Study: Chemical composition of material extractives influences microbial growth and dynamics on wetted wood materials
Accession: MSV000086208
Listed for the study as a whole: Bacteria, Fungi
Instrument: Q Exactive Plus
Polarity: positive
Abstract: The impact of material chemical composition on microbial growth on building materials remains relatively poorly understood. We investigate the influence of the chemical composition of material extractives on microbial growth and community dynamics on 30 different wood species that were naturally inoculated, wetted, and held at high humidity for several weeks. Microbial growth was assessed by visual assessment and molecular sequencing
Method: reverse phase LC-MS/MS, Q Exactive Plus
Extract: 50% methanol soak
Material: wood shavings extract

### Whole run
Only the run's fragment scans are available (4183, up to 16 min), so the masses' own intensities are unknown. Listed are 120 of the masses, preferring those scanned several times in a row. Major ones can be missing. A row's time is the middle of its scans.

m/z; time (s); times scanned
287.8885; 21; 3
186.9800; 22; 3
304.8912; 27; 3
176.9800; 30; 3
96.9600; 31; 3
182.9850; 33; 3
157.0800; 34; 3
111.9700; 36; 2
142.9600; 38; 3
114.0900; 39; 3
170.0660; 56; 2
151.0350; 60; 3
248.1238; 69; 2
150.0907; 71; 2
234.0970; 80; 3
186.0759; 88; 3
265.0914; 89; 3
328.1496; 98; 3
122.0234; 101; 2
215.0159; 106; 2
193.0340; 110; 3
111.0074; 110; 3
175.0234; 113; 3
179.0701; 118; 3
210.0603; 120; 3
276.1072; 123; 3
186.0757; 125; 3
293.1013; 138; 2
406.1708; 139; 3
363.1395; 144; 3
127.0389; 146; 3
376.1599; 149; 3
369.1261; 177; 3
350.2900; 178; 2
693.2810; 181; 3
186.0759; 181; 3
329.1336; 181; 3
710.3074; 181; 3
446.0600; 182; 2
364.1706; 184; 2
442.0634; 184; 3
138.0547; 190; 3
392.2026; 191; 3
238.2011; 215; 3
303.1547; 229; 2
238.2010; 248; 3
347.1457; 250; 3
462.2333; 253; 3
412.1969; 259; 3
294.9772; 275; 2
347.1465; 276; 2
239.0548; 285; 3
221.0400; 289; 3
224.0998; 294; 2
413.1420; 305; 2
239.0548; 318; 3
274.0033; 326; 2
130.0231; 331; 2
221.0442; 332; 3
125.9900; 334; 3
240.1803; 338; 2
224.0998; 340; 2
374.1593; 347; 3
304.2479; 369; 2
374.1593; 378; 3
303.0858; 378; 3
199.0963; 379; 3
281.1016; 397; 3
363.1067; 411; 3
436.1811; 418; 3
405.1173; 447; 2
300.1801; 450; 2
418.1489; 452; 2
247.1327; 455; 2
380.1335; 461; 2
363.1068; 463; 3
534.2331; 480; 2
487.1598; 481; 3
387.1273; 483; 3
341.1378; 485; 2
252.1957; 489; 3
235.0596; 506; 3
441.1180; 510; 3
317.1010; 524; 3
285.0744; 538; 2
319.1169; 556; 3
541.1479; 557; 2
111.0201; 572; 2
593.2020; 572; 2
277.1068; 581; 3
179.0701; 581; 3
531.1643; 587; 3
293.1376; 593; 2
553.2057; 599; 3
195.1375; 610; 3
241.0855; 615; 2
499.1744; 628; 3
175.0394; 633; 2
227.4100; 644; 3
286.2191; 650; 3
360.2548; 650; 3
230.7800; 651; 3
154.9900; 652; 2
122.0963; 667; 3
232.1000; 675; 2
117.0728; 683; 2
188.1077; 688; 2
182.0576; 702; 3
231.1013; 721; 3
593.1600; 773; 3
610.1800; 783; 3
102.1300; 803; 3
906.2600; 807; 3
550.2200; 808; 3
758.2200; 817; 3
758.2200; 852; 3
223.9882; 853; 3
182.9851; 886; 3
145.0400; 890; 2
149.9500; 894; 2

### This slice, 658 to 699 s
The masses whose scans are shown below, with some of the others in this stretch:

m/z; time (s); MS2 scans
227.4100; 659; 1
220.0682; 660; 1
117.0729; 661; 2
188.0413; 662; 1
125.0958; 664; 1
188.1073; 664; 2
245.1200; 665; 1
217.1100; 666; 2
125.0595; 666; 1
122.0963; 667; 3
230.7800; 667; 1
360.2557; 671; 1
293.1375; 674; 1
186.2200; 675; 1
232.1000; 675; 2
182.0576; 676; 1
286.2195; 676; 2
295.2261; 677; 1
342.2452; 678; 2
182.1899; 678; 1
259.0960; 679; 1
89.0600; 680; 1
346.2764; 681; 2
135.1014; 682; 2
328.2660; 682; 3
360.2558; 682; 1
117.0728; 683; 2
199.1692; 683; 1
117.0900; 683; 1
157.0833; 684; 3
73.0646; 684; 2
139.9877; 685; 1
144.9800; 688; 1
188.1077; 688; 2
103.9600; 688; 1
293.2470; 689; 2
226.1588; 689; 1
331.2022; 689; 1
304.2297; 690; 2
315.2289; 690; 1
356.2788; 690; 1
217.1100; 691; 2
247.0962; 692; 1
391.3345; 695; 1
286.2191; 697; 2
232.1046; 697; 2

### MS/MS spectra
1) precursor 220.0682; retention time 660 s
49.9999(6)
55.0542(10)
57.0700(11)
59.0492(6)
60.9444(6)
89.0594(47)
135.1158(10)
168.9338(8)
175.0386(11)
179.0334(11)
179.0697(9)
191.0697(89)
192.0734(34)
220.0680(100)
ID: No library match. No formula scored well. By mass alone: 89.0594 C4H9O2+, 59.0492 C3H7O+, 57.0700 C4H9+, 55.0542 C4H7+.

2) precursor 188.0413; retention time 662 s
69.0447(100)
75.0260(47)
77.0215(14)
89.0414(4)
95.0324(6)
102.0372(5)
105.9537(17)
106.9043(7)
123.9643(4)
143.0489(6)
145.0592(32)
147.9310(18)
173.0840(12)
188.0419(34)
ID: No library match. No formula scored well. By mass alone: 69.0447 C3H5N2+.

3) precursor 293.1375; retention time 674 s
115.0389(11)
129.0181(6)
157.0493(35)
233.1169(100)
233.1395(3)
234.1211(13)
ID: Ion C16H21O5+, likely [M+H]+ of C16H20O5; structure open. Estimated probability 0.71.
Annotated peaks:
- 233.1169: C14H17O3+ loss of C2H4O2
- 157.0493: C7H9O4+ loss of C9H12O
- 129.0181: C5H5O4+ loss of C11H16O
- 115.0389: C5H7O3+ loss of C11H14O2

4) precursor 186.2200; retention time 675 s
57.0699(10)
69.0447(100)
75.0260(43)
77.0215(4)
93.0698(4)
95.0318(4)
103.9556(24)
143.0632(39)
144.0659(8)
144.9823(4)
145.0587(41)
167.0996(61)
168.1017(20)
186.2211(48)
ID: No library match. No formula scored well. By mass alone: 57.0699 C4H9+.

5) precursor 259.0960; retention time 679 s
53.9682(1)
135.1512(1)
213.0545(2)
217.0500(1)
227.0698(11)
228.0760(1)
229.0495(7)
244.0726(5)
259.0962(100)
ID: [M+H]+ of C15H14O4; a weak lead is Xanthoxyletin, COc1c2c(cc3oc(=O)ccc13)OC(C)(C)C=C2 or something close to it. Estimated probability 0.62.
Annotated peaks:
- 259.0962: C15H15O4+ (precursor)
- 229.0495: C13H9O4+ loss of C2H6
- 227.0698: C14H11O3+ loss of CH4O
- 217.0500: C12H9O4+ loss of C3H6
- 213.0545: C13H9O3+ loss of C2H6O
Possible structures for C15H14O4 [M+H]+ (probability):
- Xanthoxyletin, COc1c2c(cc3oc(=O)ccc13)OC(C)(C)C=C2 29%
- something else 71%

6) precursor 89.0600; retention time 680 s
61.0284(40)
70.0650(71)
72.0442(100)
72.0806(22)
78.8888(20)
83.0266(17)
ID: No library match. No formula scored well. Precursor loses C2H4 to 61.0284. By mass alone: 61.0284 C2H5O2+.

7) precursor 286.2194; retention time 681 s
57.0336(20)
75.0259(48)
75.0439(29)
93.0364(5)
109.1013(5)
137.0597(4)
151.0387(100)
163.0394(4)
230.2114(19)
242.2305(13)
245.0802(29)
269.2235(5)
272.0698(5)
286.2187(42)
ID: Ion formula probably C12H32NO6+. Another ion of the same compound would help confirm this.

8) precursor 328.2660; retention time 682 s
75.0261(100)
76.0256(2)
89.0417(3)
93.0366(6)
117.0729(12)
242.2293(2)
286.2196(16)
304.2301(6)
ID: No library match. Candidate ion formulas, none certain: C19H38NOS+, score 0.38. Precursor loses C3H6 to 286.2196.

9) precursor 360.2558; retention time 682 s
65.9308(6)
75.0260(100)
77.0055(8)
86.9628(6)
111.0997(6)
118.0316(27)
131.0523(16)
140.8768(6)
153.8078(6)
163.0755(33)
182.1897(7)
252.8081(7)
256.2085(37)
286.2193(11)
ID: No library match. Candidate ion formulas, none certain: C19H38NO3S+, score 0.65. If right, neutral C19H37NO3S, [M+H]+. Assuming C19H38NO3S+: assigned product ions: 286.2193 C16H32NOS+, 256.2085 C15H30NS+, 182.1897 C12H24N+, 163.0755 C10H11O2+, 131.0523 C6H11OS+, 118.0316 C4H8NOS+, 77.0055 C2H5OS+, 75.0260 C3H7S+.

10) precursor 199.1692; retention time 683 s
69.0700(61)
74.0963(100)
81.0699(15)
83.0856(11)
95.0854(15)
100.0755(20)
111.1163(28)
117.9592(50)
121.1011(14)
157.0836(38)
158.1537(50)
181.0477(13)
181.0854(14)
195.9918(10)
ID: Ion C12H23O2+, likely [M+H]+ of C12H22O2; structure open. Much of the strong signal is not assigned to this ion.

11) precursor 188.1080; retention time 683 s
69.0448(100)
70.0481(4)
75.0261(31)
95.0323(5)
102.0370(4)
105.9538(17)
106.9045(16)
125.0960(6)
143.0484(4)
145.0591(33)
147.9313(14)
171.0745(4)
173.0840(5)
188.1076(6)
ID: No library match. No formula scored well.

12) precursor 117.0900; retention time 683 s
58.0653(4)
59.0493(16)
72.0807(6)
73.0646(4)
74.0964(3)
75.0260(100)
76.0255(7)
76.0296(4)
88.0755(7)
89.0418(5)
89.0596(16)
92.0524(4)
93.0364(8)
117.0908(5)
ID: Ion formula probably C6H13O2+. Another ion of the same compound would help confirm this. Much of the strong signal is not assigned to this ion.

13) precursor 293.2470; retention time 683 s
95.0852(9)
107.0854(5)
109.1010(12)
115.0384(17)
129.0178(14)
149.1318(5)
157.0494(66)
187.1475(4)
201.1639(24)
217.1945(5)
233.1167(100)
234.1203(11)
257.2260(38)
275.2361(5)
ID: Ion C19H33O2+, likely [M+H]+ of C19H32O2; structure open. Much of the strong signal is not assigned to this ion.

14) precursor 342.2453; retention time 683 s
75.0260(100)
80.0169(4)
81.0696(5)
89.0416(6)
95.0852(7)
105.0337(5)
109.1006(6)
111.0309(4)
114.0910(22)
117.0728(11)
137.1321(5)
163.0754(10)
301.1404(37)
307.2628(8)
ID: Ion formula probably C19H36NO2S+. A better scan would help confirm this. Estimated probability 0.62.
Annotated peaks:
- 163.0754: C10H11O2+
- 137.1321: C10H17+
- 117.0728: C6H13S+
- 114.0910: C6H12NO+
- 109.1006: C8H13+
- 105.0337: C7H5O+
- 95.0852: C7H11+
- 89.0416: C4H9S+
- 81.0696: C6H9+
- 80.0169: CH6NOS+
- 75.0260: C3H7S+

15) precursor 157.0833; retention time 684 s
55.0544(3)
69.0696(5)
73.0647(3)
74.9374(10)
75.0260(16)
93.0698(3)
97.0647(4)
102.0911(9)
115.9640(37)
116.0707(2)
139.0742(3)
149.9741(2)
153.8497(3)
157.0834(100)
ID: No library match. No formula scored well. By mass alone: 116.0707 C5H10NO2+.

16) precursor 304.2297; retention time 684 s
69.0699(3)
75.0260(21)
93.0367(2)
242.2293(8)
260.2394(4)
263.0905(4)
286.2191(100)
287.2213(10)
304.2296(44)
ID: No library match. Candidate ion formulas, none certain: C16H34NO2S+, score 0.36. Precursor loses H2O to 286.2191.

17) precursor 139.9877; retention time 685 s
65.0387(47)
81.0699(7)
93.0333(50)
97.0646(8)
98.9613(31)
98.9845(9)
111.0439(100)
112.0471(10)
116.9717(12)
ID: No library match. No formula scored well.

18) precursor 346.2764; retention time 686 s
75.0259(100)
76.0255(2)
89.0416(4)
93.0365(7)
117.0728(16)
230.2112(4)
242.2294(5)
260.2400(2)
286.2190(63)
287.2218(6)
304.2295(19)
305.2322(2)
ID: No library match. Candidate ion formulas, none certain: C19H40NO2S+, score 0.25. Precursor loses C3H6 to 304.2295.

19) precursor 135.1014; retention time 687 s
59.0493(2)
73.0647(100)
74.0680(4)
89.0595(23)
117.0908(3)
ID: Likely 2-(2-Ethoxyethoxy)ethanol, CCOCCOCCO (C6H14O3, [M+H]+). Estimated probability 0.80. Likely class: Organooxygen compounds.
Annotated peaks:
- 89.0595: C4H9O2+ loss of C2H6O
- 73.0647: C4H9O+ loss of C2H6O2
Possible structures for C6H14O3 [M+H]+ (probability):
- 2-(2-Ethoxyethoxy)ethanol, CCOCCOCCO 80%
- something else 20%

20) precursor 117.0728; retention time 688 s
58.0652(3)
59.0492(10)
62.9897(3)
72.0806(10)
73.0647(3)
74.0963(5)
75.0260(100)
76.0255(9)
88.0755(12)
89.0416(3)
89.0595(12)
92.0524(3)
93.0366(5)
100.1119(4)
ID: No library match. No formula scored well. Precursor loses C3H6 to 75.0260.

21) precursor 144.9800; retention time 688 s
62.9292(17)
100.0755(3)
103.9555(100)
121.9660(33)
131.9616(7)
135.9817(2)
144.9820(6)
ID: Reads as inorganic or metal-containing ion. Estimated probability 0.80.

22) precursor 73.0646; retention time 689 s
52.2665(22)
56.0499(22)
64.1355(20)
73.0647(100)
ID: Composition C4H9O+; not identified further. May be an in-source fragment.

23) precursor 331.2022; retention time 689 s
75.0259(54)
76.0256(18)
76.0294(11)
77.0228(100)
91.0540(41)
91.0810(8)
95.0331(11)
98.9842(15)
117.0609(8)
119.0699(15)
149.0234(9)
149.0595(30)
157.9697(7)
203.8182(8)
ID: Elutes with scan 13, and together they fit one molecule, C19H32O2, as [M+H]+ there and [M+K]+ here. Without that clue: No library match. No formula scored well. By mass alone: 119.0699 C5H11O3+, 77.0228 C2H5O3+.

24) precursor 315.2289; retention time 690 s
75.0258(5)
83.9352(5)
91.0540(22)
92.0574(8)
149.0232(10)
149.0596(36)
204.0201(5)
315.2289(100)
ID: Appears at about the same time as scan 13, and the two masses fit one molecule, C19H32O2, as [M+H]+ there and [M+Na]+ here. Going by this scan only: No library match. Candidate ion formulas, none certain: C16H31N2O4+, score 0.21.

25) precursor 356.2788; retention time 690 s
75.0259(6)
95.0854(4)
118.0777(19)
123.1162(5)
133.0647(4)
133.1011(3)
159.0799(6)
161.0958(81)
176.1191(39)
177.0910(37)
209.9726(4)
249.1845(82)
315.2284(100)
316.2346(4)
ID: Ion formula probably C20H38NO4+. Much of the strong signal is not assigned to this ion.

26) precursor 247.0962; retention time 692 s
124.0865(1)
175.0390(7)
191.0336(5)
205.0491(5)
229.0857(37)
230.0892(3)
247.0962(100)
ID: Likely Marmesin, CC(C)(O)C1Cc2cc3ccc(=O)oc3cc2O1 or a close isomer (C14H14O4, [M+H]+). Estimated probability 0.71. Likely class: Coumarins and derivatives.
Annotated peaks:
- 247.0962: C14H15O4+ (precursor)
- 229.0857: C14H13O3+ loss of H2O
- 205.0491: C11H9O4+ loss of C3H6
- 191.0336: C10H7O4+ loss of C4H8
- 175.0390: C10H7O3+ loss of C4H8O
Possible structures for C14H14O4 [M+H]+ (probability):
- Marmesin, CC(C)(O)C1Cc2cc3ccc(=O)oc3cc2O1 39%
- Aegelinol, CC1(C)Oc2cc3oc(=O)ccc3cc2CC1O 7%
- CC1(C)Oc2ccc3oc(=O)ccc3c2CC1O 3%
- something else 51%

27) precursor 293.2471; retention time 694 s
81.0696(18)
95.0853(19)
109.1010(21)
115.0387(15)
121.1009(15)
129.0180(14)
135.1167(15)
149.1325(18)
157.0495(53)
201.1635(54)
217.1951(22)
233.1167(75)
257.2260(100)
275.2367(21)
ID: Ion C19H33O2+, likely [M+H]+ of C19H32O2; structure open. Estimated probability 0.97.
Annotated peaks:
- 275.2367: C19H31O+ loss of H2O
- 257.2260: C19H29+ loss of 2 H2O
- 217.1951: C16H25+ loss of C3H8O2
- 149.1325: C11H17+ loss of C8H16O2
- 135.1167: C10H15+ loss of C9H18O2
- 121.1009: C9H13+ loss of C10H20O2
- 109.1010: C8H13+ loss of C11H20O2
- 95.0853: C7H11+ loss of C12H22O2
- 81.0696: C6H9+

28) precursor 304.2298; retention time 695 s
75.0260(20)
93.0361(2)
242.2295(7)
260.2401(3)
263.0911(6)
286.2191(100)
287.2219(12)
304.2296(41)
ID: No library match. Candidate ion formulas, none certain: C16H34NO2S+, score 0.31. Precursor loses H2O to 286.2191.

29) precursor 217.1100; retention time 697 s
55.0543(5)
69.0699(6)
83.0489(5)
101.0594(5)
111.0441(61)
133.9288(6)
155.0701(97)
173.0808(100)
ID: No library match. No formula scored well. By mass alone: 69.0699 C5H9+, 55.0543 C4H7+.

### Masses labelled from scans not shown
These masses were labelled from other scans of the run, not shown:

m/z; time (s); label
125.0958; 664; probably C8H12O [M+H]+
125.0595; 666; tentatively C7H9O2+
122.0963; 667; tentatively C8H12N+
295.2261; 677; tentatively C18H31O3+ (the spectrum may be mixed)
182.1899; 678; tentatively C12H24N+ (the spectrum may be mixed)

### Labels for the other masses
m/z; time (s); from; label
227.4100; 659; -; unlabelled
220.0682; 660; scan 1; unlabelled
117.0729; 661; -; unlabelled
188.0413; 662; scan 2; unlabelled
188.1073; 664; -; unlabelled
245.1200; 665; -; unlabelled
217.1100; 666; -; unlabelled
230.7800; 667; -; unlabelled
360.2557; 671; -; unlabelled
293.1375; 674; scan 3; probably C16H20O5 [M+H]+
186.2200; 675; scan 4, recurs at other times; unlabelled (perhaps background, or a peak's tail)
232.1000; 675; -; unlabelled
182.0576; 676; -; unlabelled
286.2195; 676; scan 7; tentatively C12H32NO6+
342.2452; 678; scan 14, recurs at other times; tentatively C19H36NO2S+ (perhaps background, or a peak's tail)
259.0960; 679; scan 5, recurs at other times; tentatively Xanthoxyletin or an isomer, C15H14O4 [M+H]+ (perhaps background, or a peak's tail)
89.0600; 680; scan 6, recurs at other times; unlabelled (perhaps background, or a peak's tail)
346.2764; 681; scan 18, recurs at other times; unlabelled (perhaps background, or a peak's tail)
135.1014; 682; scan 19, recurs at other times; likely 2-(2-Ethoxyethoxy)ethanol, C6H14O3 [M+H]+, usually a lab contaminant (perhaps background, or a peak's tail)
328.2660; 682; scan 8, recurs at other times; unlabelled (perhaps background, or a peak's tail)
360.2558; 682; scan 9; unlabelled
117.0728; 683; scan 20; unlabelled
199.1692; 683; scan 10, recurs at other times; probably C12H22O2 [M+H]+ (the spectrum may be mixed) (perhaps background, or a peak's tail)
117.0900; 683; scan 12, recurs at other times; tentatively C6H13O2+ (the spectrum may be mixed) (perhaps background, or a peak's tail)
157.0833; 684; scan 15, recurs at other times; unlabelled (perhaps background, or a peak's tail)
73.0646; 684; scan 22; probably C4H9O+
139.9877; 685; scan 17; unlabelled
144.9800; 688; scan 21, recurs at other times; probably an inorganic or metal-containing ion (perhaps background, or a peak's tail)
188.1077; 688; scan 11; unlabelled
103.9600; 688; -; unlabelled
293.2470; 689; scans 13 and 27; probably C19H32O2 [M+H]+ (the spectrum may be mixed)
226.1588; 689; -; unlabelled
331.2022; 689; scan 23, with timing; probably [M+K]+ of the molecule that gives 293.2470 (C19H32O2)
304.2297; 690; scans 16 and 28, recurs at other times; unlabelled (perhaps background, or a peak's tail)
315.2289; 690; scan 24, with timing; probably [M+Na]+ of the molecule that gives 293.2470 (C19H32O2)
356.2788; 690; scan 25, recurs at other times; tentatively C20H38NO4+ (the spectrum may be mixed) (perhaps background, or a peak's tail)
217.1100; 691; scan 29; unlabelled
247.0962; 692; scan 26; likely Marmesin or an isomer, C14H14O4 [M+H]+
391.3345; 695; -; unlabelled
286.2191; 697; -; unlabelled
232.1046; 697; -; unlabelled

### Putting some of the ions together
- At 689 s, 3 masses probably come from one molecule, C19H32O2: 293.2470 [M+H]+, 315.2289 [M+Na]+ and 331.2022 [M+K]+.